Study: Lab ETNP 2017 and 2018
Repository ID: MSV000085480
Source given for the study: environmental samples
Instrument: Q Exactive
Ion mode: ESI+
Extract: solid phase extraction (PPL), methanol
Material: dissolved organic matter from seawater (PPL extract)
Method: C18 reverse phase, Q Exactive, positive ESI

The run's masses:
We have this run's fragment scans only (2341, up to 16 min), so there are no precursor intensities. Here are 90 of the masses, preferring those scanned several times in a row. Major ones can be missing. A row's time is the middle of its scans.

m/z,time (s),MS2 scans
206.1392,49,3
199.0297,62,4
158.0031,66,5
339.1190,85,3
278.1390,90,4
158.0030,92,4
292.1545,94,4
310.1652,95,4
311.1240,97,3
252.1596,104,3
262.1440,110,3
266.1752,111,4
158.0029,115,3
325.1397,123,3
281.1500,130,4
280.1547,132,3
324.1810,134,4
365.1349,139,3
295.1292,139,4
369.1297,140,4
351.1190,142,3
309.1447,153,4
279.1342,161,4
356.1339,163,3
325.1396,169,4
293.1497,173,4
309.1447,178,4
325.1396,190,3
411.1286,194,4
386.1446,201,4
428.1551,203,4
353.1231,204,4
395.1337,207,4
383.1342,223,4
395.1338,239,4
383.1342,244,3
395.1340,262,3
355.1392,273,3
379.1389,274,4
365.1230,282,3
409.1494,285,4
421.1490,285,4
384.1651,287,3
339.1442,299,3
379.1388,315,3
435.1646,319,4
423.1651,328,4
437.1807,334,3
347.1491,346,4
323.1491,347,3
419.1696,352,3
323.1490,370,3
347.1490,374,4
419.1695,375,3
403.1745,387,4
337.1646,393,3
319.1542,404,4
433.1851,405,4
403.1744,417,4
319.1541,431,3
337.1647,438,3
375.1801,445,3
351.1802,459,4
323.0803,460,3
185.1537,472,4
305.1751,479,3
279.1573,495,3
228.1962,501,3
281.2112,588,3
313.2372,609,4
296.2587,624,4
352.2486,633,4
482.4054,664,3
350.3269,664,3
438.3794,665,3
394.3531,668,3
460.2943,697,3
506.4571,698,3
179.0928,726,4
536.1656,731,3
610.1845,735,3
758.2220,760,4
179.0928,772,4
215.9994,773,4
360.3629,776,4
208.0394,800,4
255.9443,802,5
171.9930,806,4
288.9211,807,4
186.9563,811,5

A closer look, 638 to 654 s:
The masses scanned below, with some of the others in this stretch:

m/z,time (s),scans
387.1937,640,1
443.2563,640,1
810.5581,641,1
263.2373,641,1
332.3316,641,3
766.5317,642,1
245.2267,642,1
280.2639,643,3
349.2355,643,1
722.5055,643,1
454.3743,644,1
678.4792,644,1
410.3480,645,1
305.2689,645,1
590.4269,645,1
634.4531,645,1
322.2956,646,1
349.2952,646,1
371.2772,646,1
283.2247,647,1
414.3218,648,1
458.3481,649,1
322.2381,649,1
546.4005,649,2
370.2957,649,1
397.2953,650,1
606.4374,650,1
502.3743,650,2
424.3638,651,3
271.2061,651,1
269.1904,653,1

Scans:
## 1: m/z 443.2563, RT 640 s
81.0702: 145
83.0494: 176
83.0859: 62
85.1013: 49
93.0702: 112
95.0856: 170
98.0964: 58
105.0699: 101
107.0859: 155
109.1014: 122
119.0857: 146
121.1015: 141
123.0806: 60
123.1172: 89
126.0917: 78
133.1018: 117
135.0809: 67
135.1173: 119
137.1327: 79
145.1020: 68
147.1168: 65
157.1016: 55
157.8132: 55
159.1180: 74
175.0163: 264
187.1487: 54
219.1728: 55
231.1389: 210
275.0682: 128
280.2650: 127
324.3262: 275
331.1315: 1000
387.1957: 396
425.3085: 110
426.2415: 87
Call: By mass alone: 157.1016 C12H13+, 147.1168 C11H15+, 137.1327 C10H17+, 135.1173 C10H15+, 135.0809 C9H11O+, 133.1018 C10H13+, 126.0917 C7H12NO+, 123.1172 C9H15+, 123.0806 C8H11O+, 121.1015 C9H13+, 119.0857 C9H11+, 109.1014 C8H13+, 107.0859 C8H11+, 105.0699 C8H9+, 98.0964 C6H12N+, 95.0856 C7H11+, 93.0702 C7H9+, 83.0859 C6H11+, 83.0494 C5H7O+, 81.0702 C6H9+.

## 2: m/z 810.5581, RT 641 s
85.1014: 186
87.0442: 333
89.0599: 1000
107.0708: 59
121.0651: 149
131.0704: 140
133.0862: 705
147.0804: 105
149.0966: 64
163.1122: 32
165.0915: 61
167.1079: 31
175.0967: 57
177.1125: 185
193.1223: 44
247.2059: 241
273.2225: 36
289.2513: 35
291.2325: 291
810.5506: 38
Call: Tentatively CCCCCCCCCc1ccc(OCCOCCOCCOCCOCCOCCOCCOCCOCCOCCOCCOCCOCCO)cc1 or a related isomer (C41H76O14, [M+NH4]+). Confidence 0.52.
Possible structures for C41H76O14 [M+NH4]+ (probability): CCCCCCCCCc1ccc(OCCOCCOCCOCCOCCOCCOCCOCCOCCOCCOCCOCCOCCO)cc1: 0.23; CCCCCCC(C)(C)c1ccc(OCCOCCOCCOCCOCCOCCOCCOCCOCCOCCOCCOCCOCCO)cc1: 0.05; CCC(C)CCC(CC)c1ccc(OCCOCCOCCOCCOCCOCCOCCOCCOCCOCCOCCOCCOCCO)cc1: 0.05; CCCCCC(C)(CC)c1ccc(OCCOCCOCCOCCOCCOCCOCCOCCOCCOCCOCCOCCOCCO)cc1: 0.03; something else: 0.64
Peak assignments: 85.1014 C6H13+; 87.0442 C4H7O2+; 89.0599 C4H9O2+; 107.0708 C4H11O3+; 121.0651 C8H9O+; 131.0704 C6H11O3+; 133.0862 C6H13O3+; 147.0804 C10H11O+; 149.0966 C10H13O+; 165.0915 C10H13O2+; 175.0967 C8H15O4+; 177.1125 C8H17O4+; 193.1223 C12H17O2+; 247.2059 C17H27O+; 291.2325 C19H31O2+; 810.5506 C41H80NO14+ (precursor)

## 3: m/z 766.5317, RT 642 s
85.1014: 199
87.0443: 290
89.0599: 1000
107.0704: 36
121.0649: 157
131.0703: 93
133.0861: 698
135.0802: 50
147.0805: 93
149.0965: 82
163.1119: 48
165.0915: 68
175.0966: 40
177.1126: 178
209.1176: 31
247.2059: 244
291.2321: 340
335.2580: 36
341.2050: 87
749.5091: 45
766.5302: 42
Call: Tentatively CCCCCCCCCc1ccc(OCCOCCOCCOCCOCCOCCOCCOCCOCCOCCOCCOCCO)cc1 or a related isomer (C39H72O13, [M+NH4]+). Confidence 0.52.
Possible structures for C39H72O13 [M+NH4]+ (probability): CCCCCCCCCc1ccc(OCCOCCOCCOCCOCCOCCOCCOCCOCCOCCOCCOCCO)cc1: 0.33; CCCCCCC(C)(C)c1ccc(OCCOCCOCCOCCOCCOCCOCCOCCOCCOCCOCCOCCO)cc1: 0.04; something else: 0.63
Peak assignments: 85.1014 C6H13+; 87.0443 C4H7O2+; 89.0599 C4H9O2+; 121.0649 C8H9O+; 131.0703 C6H11O3+; 133.0861 C6H13O3+; 135.0802 C9H11O+; 147.0805 C10H11O+; 149.0965 C10H13O+; 163.1119 C11H15O+; 165.0915 C10H13O2+; 175.0966 C8H15O4+; 177.1126 C8H17O4+; 247.2059 C17H27O+; 291.2321 C19H31O2+; 766.5302 C39H76NO13+ (precursor)

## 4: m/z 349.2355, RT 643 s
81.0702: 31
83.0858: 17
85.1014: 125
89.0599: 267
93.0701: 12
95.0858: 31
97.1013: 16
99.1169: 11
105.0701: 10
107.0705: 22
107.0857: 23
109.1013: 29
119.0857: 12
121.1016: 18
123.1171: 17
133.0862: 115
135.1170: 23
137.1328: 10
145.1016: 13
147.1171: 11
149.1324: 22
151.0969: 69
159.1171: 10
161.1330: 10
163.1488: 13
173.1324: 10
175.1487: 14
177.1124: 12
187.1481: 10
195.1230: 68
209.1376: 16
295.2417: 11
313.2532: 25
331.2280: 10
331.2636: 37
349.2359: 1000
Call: Ion formula probably C19H34NaO4+. Confidence 0.56.
Peak assignments: 81.0702 C6H9+; 83.0858 C6H11+; 85.1014 C6H13+; 93.0701 C7H9+; 95.0858 C7H11+; 97.1013 C7H13+; 107.0705 C4H11O3+; 107.0857 C8H11+; 109.1013 C8H13+; 119.0857 C9H11+; 121.1016 C9H13+; 123.1171 C9H15+; 135.1170 C10H15+; 145.1016 C11H13+; 147.1171 C11H15+; 149.1324 C11H17+; 151.0969 C6H15O4+; 163.1488 C12H19+; 175.1487 C13H19+; 349.2359 C19H34NaO4+ (precursor)

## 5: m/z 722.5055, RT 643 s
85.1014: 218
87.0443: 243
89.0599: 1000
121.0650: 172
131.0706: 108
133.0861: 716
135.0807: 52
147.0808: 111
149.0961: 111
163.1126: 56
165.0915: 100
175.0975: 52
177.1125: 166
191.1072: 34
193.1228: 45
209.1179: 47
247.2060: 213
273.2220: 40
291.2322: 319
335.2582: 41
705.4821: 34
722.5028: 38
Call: Tentatively CCCCCCCCCc1ccc(OCCOCCOCCOCCOCCOCCOCCOCCOCCOCCOCCO)cc1 or a related isomer (C37H68O12, [M+NH4]+). Confidence 0.52. Class: Phenol ethers.
Possible structures for C37H68O12 [M+NH4]+ (probability): CCCCCCCCCc1ccc(OCCOCCOCCOCCOCCOCCOCCOCCOCCOCCOCCO)cc1: 0.37; CCCCCCC(C)(C)c1ccc(OCCOCCOCCOCCOCCOCCOCCOCCOCCOCCOCCO)cc1: 0.11; CCC(C)CCC(CC)c1ccc(OCCOCCOCCOCCOCCOCCOCCOCCOCCOCCOCCO)cc1: 0.06; something else: 0.46
Peak assignments: 85.1014 C6H13+; 87.0443 C4H7O2+; 89.0599 C4H9O2+; 121.0650 C8H9O+; 131.0706 C6H11O3+; 133.0861 C6H13O3+; 135.0807 C9H11O+; 147.0808 C10H11O+; 149.0961 C10H13O+; 163.1126 C11H15O+; 165.0915 C10H13O2+; 175.0975 C8H15O4+; 177.1125 C8H17O4+; 193.1228 C12H17O2+; 209.1179 C12H17O3+; 247.2060 C17H27O+; 273.2220 C19H29O+; 291.2322 C19H31O2+; 335.2582 C21H35O3+; 722.5028 C37H72NO12+ (precursor)

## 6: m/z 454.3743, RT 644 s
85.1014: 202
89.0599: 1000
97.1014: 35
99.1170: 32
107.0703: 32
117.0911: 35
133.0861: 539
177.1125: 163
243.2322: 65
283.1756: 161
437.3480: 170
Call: Tentatively CCCCCCCCCCCOCCOCCOCCOCCOCCOCCO or a related isomer (C23H48O7, [M+NH4]+). Confidence 0.66. Class: Organooxygen compounds.
Peak assignments: 85.1014 C6H13+; 89.0599 C4H9O2+; 133.0861 C6H13O3+; 177.1125 C8H17O4+; 243.2322 C15H31O2+; 283.1756 C12H27O7+; 437.3480 C23H49O7+ (loss of NH3)

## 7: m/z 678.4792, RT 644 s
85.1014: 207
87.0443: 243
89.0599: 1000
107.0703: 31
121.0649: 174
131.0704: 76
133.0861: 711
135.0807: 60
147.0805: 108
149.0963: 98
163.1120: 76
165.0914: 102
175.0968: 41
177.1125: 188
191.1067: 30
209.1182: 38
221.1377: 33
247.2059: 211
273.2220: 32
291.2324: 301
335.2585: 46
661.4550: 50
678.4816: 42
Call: Tentatively CCCCCCCCCc1ccc(OCCOCCOCCOCCOCCOCCOCCOCCOCCOCCO)cc1 or a related isomer (C35H64O11, [M+NH4]+). Confidence 0.52. Class: Phenol ethers.
Possible structures for C35H64O11 [M+NH4]+ (probability): CCCCCCCCCc1ccc(OCCOCCOCCOCCOCCOCCOCCOCCOCCOCCO)cc1: 0.18; CCCCCCC(C)(C)c1ccc(OCCOCCOCCOCCOCCOCCOCCOCCOCCOCCO)cc1: 0.14; CC(C)CC(C)CC(C)c1ccc(OCCOCCOCCOCCOCCOCCOCCOCCOCCOCCO)cc1: 0.06; something else: 0.62
Peak assignments: 85.1014 C6H13+; 87.0443 C4H7O2+; 89.0599 C4H9O2+; 121.0649 C8H9O+; 131.0704 C6H11O3+; 133.0861 C6H13O3+; 135.0807 C9H11O+; 147.0805 C10H11O+; 149.0963 C10H13O+; 163.1120 C11H15O+; 165.0914 C10H13O2+; 175.0968 C8H15O4+; 177.1125 C8H17O4+; 247.2059 C17H27O+; 291.2324 C19H31O2+; 335.2585 C21H35O3+; 661.4550 C35H65O11+ (loss of NH3); 678.4816 C35H68NO11+ (precursor)

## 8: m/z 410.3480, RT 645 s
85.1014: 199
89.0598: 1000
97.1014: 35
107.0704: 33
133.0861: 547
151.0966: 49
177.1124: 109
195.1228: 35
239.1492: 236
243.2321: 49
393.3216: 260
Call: Tentatively 2-[2-[2-[2-(2-undecoxyethoxy)ethoxy]ethoxy]ethoxy]ethanol, CCCCCCCCCCCOCCOCCOCCOCCOCCO or a related isomer (C21H44O6, [M+NH4]+). Confidence 0.66. Class: Organooxygen compounds.
Peak assignments: 85.1014 C6H13+; 151.0966 C6H15O4+; 239.1492 C10H23O6+; 393.3216 C21H45O6+ (loss of NH3)

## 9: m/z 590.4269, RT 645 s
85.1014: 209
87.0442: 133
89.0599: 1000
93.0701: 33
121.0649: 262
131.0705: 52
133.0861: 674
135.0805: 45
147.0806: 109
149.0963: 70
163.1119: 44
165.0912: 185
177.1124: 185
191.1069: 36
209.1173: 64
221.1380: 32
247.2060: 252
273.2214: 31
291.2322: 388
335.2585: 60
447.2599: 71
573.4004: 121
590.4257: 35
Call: Tentatively CCCCCCCCCc1ccc(OCCOCCOCCOCCOCCOCCOCCOCCO)cc1 or a related isomer (C31H56O9, [M+NH4]+). Confidence 0.52. Class: Phenol ethers.
Possible structures for C31H56O9 [M+NH4]+ (probability): CCCCCCCCCc1ccc(OCCOCCOCCOCCOCCOCCOCCOCCO)cc1: 0.30; CCCCCCC(C)(C)c1ccc(OCCOCCOCCOCCOCCOCCOCCOCCO)cc1: 0.20; something else: 0.50
Peak assignments: 85.1014 C6H13+; 87.0442 C4H7O2+; 121.0649 C8H9O+; 131.0705 C6H11O3+; 135.0805 C9H11O+; 147.0806 C10H11O+; 149.0963 C10H13O+; 163.1119 C11H15O+; 165.0912 C10H13O2+; 209.1173 C12H17O3+; 247.2060 C17H27O+; 291.2322 C19H31O2+; 447.2599 C22H39O9+; 573.4004 C31H57O9+ (loss of NH3); 590.4257 C31H60NO9+ (precursor)

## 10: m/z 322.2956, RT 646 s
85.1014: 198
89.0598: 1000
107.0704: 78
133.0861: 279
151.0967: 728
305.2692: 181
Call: Tentatively 2-[2-(2-undecoxyethoxy)ethoxy]ethanol, CCCCCCCCCCCOCCOCCOCCO or a related isomer (C17H36O4, [M+NH4]+). Confidence 0.69. Class: Organooxygen compounds.
Peak assignments: 85.1014 C6H13+; 107.0704 C4H11O3+; 151.0967 C6H15O4+; 305.2692 C17H37O4+ (loss of NH3)

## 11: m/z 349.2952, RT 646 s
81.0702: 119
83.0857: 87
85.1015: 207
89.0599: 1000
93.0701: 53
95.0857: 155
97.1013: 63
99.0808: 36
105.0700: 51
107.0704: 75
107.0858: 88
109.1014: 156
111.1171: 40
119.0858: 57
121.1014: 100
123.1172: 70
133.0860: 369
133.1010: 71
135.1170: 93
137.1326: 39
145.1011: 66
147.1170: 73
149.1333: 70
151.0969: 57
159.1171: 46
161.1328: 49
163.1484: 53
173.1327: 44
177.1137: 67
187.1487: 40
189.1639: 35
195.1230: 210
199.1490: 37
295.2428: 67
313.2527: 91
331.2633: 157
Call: Tentatively 2-[2-[2-(2-undecoxyethoxy)ethoxy]ethoxy]ethanol, CCCCCCCCCCCOCCOCCOCCOCCO or a related isomer (C19H40O5, [M+H]+). Confidence 0.53. Class: Organooxygen compounds.
Peak assignments: 81.0702 C6H9+; 83.0857 C6H11+; 85.1015 C6H13+; 93.0701 C7H9+; 95.0857 C7H11+; 97.1013 C7H13+; 105.0700 C8H9+; 107.0704 C4H11O3+; 107.0858 C8H11+; 109.1014 C8H13+; 119.0858 C9H11+; 121.1014 C9H13+; 123.1172 C9H15+; 133.1010 C10H13+; 135.1170 C10H15+; 145.1011 C11H13+; 147.1170 C11H15+; 149.1333 C11H17+; 151.0969 C6H15O4+; 159.1171 C12H15+; 161.1328 C12H17+; 163.1484 C12H19+; 173.1327 C13H17+; 187.1487 C14H19+; 195.1230 C8H19O5+

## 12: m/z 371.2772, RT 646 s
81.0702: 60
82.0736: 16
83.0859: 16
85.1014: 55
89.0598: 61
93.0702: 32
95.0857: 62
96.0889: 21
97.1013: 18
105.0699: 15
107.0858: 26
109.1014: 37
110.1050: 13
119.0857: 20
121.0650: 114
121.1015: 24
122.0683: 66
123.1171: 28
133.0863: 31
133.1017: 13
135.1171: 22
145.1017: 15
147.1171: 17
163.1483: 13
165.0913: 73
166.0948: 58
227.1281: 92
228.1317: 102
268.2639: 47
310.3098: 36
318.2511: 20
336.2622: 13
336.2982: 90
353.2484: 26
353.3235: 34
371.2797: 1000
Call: Comes out with scan 11, and the two masses fit one molecule, C19H40O5, as [M+H]+ there and [M+Na]+ here. Without that clue: By mass alone: 165.0913 C10H13O2+, 163.1483 C12H19+, 147.1171 C11H15+, 145.1017 C11H13+, 135.1171 C10H15+, 133.1017 C10H13+, 133.0863 C6H13O3+, 123.1171 C9H15+, 121.1015 C9H13+, 121.0650 C8H9O+, 119.0857 C9H11+, 109.1014 C8H13+, 107.0858 C8H11+, 105.0699 C8H9+, 97.1013 C7H13+, 95.0857 C7H11+, 93.0702 C7H9+, 89.0598 C4H9O2+, 85.1014 C6H13+, 83.0859 C6H11+, 81.0702 C6H9+.

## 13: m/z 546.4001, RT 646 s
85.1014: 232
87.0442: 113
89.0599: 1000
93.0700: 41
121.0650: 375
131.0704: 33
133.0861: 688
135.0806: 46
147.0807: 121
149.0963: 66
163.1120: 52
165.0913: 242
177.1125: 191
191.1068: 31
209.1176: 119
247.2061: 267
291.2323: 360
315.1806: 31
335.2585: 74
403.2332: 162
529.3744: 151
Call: Tentatively CCCCCCCCCc1ccc(OCCOCCOCCOCCOCCOCCOCCO)cc1 or a related isomer (C29H52O8, [M+NH4]+). Confidence 0.52. Class: Benzene and substituted derivatives.
Possible structures for C29H52O8 [M+NH4]+ (probability): CCCCCCCCCc1ccc(OCCOCCOCCOCCOCCOCCOCCO)cc1: 0.22; CCCCCCC(C)(C)c1ccc(OCCOCCOCCOCCOCCOCCOCCO)cc1: 0.18; something else: 0.60
Peak assignments: 85.1014 C6H13+; 87.0442 C4H7O2+; 93.0700 C7H9+; 121.0650 C8H9O+; 135.0806 C9H11O+; 147.0807 C10H11O+; 149.0963 C10H13O+; 163.1120 C11H15O+; 165.0913 C10H13O2+; 209.1176 C12H17O3+; 247.2061 C17H27O+; 291.2323 C19H31O2+; 403.2332 C20H35O8+; 529.3744 C29H53O8+ (loss of NH3)

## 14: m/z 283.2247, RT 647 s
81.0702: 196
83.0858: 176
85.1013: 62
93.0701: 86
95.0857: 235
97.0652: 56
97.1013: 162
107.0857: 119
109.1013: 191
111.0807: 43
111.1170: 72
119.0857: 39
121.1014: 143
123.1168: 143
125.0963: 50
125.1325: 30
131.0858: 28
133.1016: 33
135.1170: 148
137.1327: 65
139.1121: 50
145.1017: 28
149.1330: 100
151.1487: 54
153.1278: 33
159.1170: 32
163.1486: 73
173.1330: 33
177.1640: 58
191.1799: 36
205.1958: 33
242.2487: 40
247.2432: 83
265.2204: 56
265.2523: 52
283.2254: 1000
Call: C15H32NaO3+; most likely C15H32O3 as [M+Na]+. No structure assigned. Another ion of the same compound would help confirm this. Confidence 0.84.
Peak assignments: 81.0702 C6H9+; 83.0858 C6H11+; 85.1013 C6H13+; 93.0701 C7H9+; 95.0857 C7H11+; 97.0652 C6H9O+; 97.1013 C7H13+; 107.0857 C8H11+; 109.1013 C8H13+; 111.0807 C7H11O+; 111.1170 C8H15+; 121.1014 C9H13+; 123.1168 C9H15+; 125.0963 C8H13O+; 125.1325 C9H17+; 135.1170 C10H15+; 137.1327 C10H17+; 139.1121 C9H15O+; 149.1330 C11H17+; 151.1487 C11H19+; 153.1278 C10H17O+; 163.1486 C12H19+; 177.1640 C13H21+; 191.1799 C14H23+; 205.1958 C15H25+; 283.2254 C15H32NaO3+ (precursor)

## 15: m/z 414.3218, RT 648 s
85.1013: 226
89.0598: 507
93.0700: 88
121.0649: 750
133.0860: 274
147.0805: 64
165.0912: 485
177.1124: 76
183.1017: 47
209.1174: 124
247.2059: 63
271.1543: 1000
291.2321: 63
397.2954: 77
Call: C23H44NO5+; most likely C23H40O5 as [M+NH4]+. No structure assigned. Confidence 1.00.
Peak assignments: 85.1013 C6H13+; 93.0700 C7H9+; 121.0649 C8H9O+; 147.0805 C10H11O+; 165.0912 C10H13O2+; 183.1017 C10H15O3+; 209.1174 C12H17O3+; 271.1543 C14H23O5+; 397.2954 C23H41O5+ (loss of NH3)

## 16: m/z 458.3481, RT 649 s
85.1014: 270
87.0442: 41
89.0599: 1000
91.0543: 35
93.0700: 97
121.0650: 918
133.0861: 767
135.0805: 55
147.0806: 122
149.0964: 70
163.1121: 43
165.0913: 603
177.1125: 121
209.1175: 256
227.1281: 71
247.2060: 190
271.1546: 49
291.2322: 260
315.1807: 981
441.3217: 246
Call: C25H48NO6+; most likely C25H44O6 as [M+NH4]+. No structure assigned. Confidence 1.00. Class: Benzene and substituted derivatives.
Possible structures for C25H44O6 [M+NH4]+ (probability): CCCCCCC(C)(C)c1ccc(OCCOCCOCCOCCOCCO)cc1: 0.28; CCCCCCCCCc1ccc(OCCOCCOCCOCCOCCO)cc1: 0.14; something else: 0.58
Peak assignments: 85.1014 C6H13+; 87.0442 C4H7O2+; 93.0700 C7H9+; 121.0650 C8H9O+; 135.0805 C9H11O+; 147.0806 C10H11O+; 149.0964 C10H13O+; 163.1121 C11H15O+; 165.0913 C10H13O2+; 209.1175 C12H17O3+; 227.1281 C12H19O4+; 247.2060 C17H27O+; 271.1546 C14H23O5+; 315.1807 C16H27O6+; 441.3217 C25H45O6+ (loss of NH3)

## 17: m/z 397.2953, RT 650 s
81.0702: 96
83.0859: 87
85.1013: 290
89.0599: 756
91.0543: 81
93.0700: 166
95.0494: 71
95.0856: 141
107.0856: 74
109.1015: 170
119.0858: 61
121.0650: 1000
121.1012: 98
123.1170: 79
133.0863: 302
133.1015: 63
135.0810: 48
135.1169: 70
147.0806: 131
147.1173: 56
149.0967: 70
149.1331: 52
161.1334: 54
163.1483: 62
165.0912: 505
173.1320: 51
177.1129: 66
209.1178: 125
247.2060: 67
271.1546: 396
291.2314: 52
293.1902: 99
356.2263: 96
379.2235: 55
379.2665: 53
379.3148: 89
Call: Elutes with scan 15, and together they fit one molecule, C23H40O5, as [M+NH4]+ there and [M+H]+ here. The ion is then C23H41O5+.
Possible structures for C23H40O5 [M+H]+ (probability): CCCCCCC(C)(C)c1ccc(OCCOCCOCCOCCO)cc1: 0.25; nonoxynol 4, CCCCCCCCCc1ccc(OCCOCCOCCOCCO)cc1: 0.19; something else: 0.56
Peak assignments: 81.0702 C6H9+; 83.0859 C6H11+; 85.1013 C6H13+; 91.0543 C7H7+; 93.0700 C7H9+; 95.0494 C6H7O+; 95.0856 C7H11+; 107.0856 C8H11+; 109.1015 C8H13+; 119.0858 C9H11+; 121.0650 C8H9O+; 121.1012 C9H13+; 123.1170 C9H15+; 133.1015 C10H13+; 135.0810 C9H11O+; 135.1169 C10H15+; 147.0806 C10H11O+; 147.1173 C11H15+; 149.0967 C10H13O+; 149.1331 C11H17+; 161.1334 C12H17+; 163.1483 C12H19+; 165.0912 C10H13O2+; 173.1320 C13H17+; 209.1178 C12H17O3+; 247.2060 C17H27O+; 271.1546 C14H23O5+; 291.2314 C19H31O2+

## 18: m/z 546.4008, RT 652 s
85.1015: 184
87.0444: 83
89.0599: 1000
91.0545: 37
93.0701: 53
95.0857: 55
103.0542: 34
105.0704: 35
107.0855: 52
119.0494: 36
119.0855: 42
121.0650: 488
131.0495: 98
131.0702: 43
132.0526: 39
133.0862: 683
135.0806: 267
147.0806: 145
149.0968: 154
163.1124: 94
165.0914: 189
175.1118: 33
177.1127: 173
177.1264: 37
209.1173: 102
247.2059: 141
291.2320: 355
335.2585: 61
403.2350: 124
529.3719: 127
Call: Tentatively CCCCCCCCCc1ccc(OCCOCCOCCOCCOCCOCCOCCO)cc1 or a related isomer (C29H52O8, [M+NH4]+). Confidence 0.52. Class: Benzene and substituted derivatives.
Possible structures for C29H52O8 [M+NH4]+ (probability): CCCCCCCCCc1ccc(OCCOCCOCCOCCOCCOCCOCCO)cc1: 0.22; CCCCCCC(C)(C)c1ccc(OCCOCCOCCOCCOCCOCCOCCO)cc1: 0.18; something else: 0.60
Peak assignments: 85.1015 C6H13+; 87.0444 C4H7O2+; 93.0701 C7H9+; 95.0857 C7H11+; 107.0855 C8H11+; 119.0855 C9H11+; 121.0650 C8H9O+; 131.0495 C9H7O+; 131.0702 C6H11O3+; 135.0806 C9H11O+; 147.0806 C10H11O+; 149.0968 C10H13O+; 163.1124 C11H15O+; 165.0914 C10H13O2+; 209.1173 C12H17O3+; 247.2059 C17H27O+; 291.2320 C19H31O2+

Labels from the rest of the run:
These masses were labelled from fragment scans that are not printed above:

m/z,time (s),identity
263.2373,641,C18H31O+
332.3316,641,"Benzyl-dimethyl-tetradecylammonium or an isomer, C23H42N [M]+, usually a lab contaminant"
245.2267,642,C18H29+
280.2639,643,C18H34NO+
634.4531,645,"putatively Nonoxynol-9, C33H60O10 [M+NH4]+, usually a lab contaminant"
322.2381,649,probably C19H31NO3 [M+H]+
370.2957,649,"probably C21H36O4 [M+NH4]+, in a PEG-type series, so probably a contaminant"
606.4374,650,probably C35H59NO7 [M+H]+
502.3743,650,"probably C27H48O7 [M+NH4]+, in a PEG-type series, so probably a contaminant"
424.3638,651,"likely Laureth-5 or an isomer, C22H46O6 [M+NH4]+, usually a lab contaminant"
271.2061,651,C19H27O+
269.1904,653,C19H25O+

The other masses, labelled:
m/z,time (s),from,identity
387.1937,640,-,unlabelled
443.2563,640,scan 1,unlabelled
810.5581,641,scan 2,"tentatively CCCCCCCCCc1ccc(OCCOCCOCCOCCOCCOCCOCCOCCOCCOCCOCCOCCOCCO)cc1 or an isomer, C41H76O14 [M+NH4]+, usually a lab contaminant"
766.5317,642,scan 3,"tentatively CCCCCCCCCc1ccc(OCCOCCOCCOCCOCCOCCOCCOCCOCCOCCOCCOCCO)cc1 or an isomer, C39H72O13 [M+NH4]+, usually a lab contaminant"
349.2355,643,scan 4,tentatively C19H34NaO4+
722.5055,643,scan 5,"tentatively CCCCCCCCCc1ccc(OCCOCCOCCOCCOCCOCCOCCOCCOCCOCCOCCO)cc1 or an isomer, C37H68O12 [M+NH4]+, usually a lab contaminant"
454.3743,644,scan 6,"tentatively CCCCCCCCCCCOCCOCCOCCOCCOCCOCCO or an isomer, C23H48O7 [M+NH4]+, usually a lab contaminant"
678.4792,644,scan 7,"tentatively CCCCCCCCCc1ccc(OCCOCCOCCOCCOCCOCCOCCOCCOCCOCCO)cc1 or an isomer, C35H64O11 [M+NH4]+, usually a lab contaminant"
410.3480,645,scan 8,"tentatively 2-[2-[2-[2-(2-undecoxyethoxy)ethoxy]ethoxy]ethoxy]ethanol or an isomer, C21H44O6 [M+NH4]+, usually a lab contaminant"
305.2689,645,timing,"probably [M+H]+ of the molecule that gives 322.2956 (tentatively 2-[2-(2-undecoxyethoxy)ethoxy]ethanol or an isomer), usually a lab contaminant"
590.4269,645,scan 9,"tentatively CCCCCCCCCc1ccc(OCCOCCOCCOCCOCCOCCOCCOCCO)cc1 or an isomer, C31H56O9 [M+NH4]+, usually a lab contaminant"
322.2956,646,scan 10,"tentatively 2-[2-(2-undecoxyethoxy)ethoxy]ethanol or an isomer, C17H36O4 [M+NH4]+, usually a lab contaminant"
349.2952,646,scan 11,"tentatively 2-[2-[2-(2-undecoxyethoxy)ethoxy]ethoxy]ethanol or an isomer, C19H40O5 [M+H]+, usually a lab contaminant"
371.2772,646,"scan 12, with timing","probably [M+Na]+ of the molecule that gives 349.2952 (C19H40O5), usually a lab contaminant"
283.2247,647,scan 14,probably C15H32O3 [M+Na]+
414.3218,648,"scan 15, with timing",probably [M+NH4]+ of the molecule that gives 397.2953 (C23H40O5)
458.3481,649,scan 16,"probably C25H44O6 [M+NH4]+, in a PEG-type series, so probably a contaminant"
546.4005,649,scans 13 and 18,"tentatively CCCCCCCCCc1ccc(OCCOCCOCCOCCOCCOCCOCCO)cc1 or an isomer, C29H52O8 [M+NH4]+, usually a lab contaminant"
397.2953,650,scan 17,probably C23H40O5 [M+H]+

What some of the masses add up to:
- At 646 s, 2 masses probably come from one molecule, tentatively 2-[2-(2-undecoxyethoxy)ethoxy]ethanol or an isomer (C17H36O4), usually a lab contaminant: 322.2956 [M+NH4]+ and 305.2689 [M+H]+.
- At 646 s, 2 masses probably come from one molecule, tentatively 2-[2-[2-(2-undecoxyethoxy)ethoxy]ethoxy]ethanol or an isomer (C19H40O5), usually a lab contaminant: 349.2952 [M+H]+ and 371.2772 [M+Na]+.
- At 650 s, 2 masses probably come from one molecule, C23H40O5: 397.2953 [M+H]+ and 414.3218 [M+NH4]+.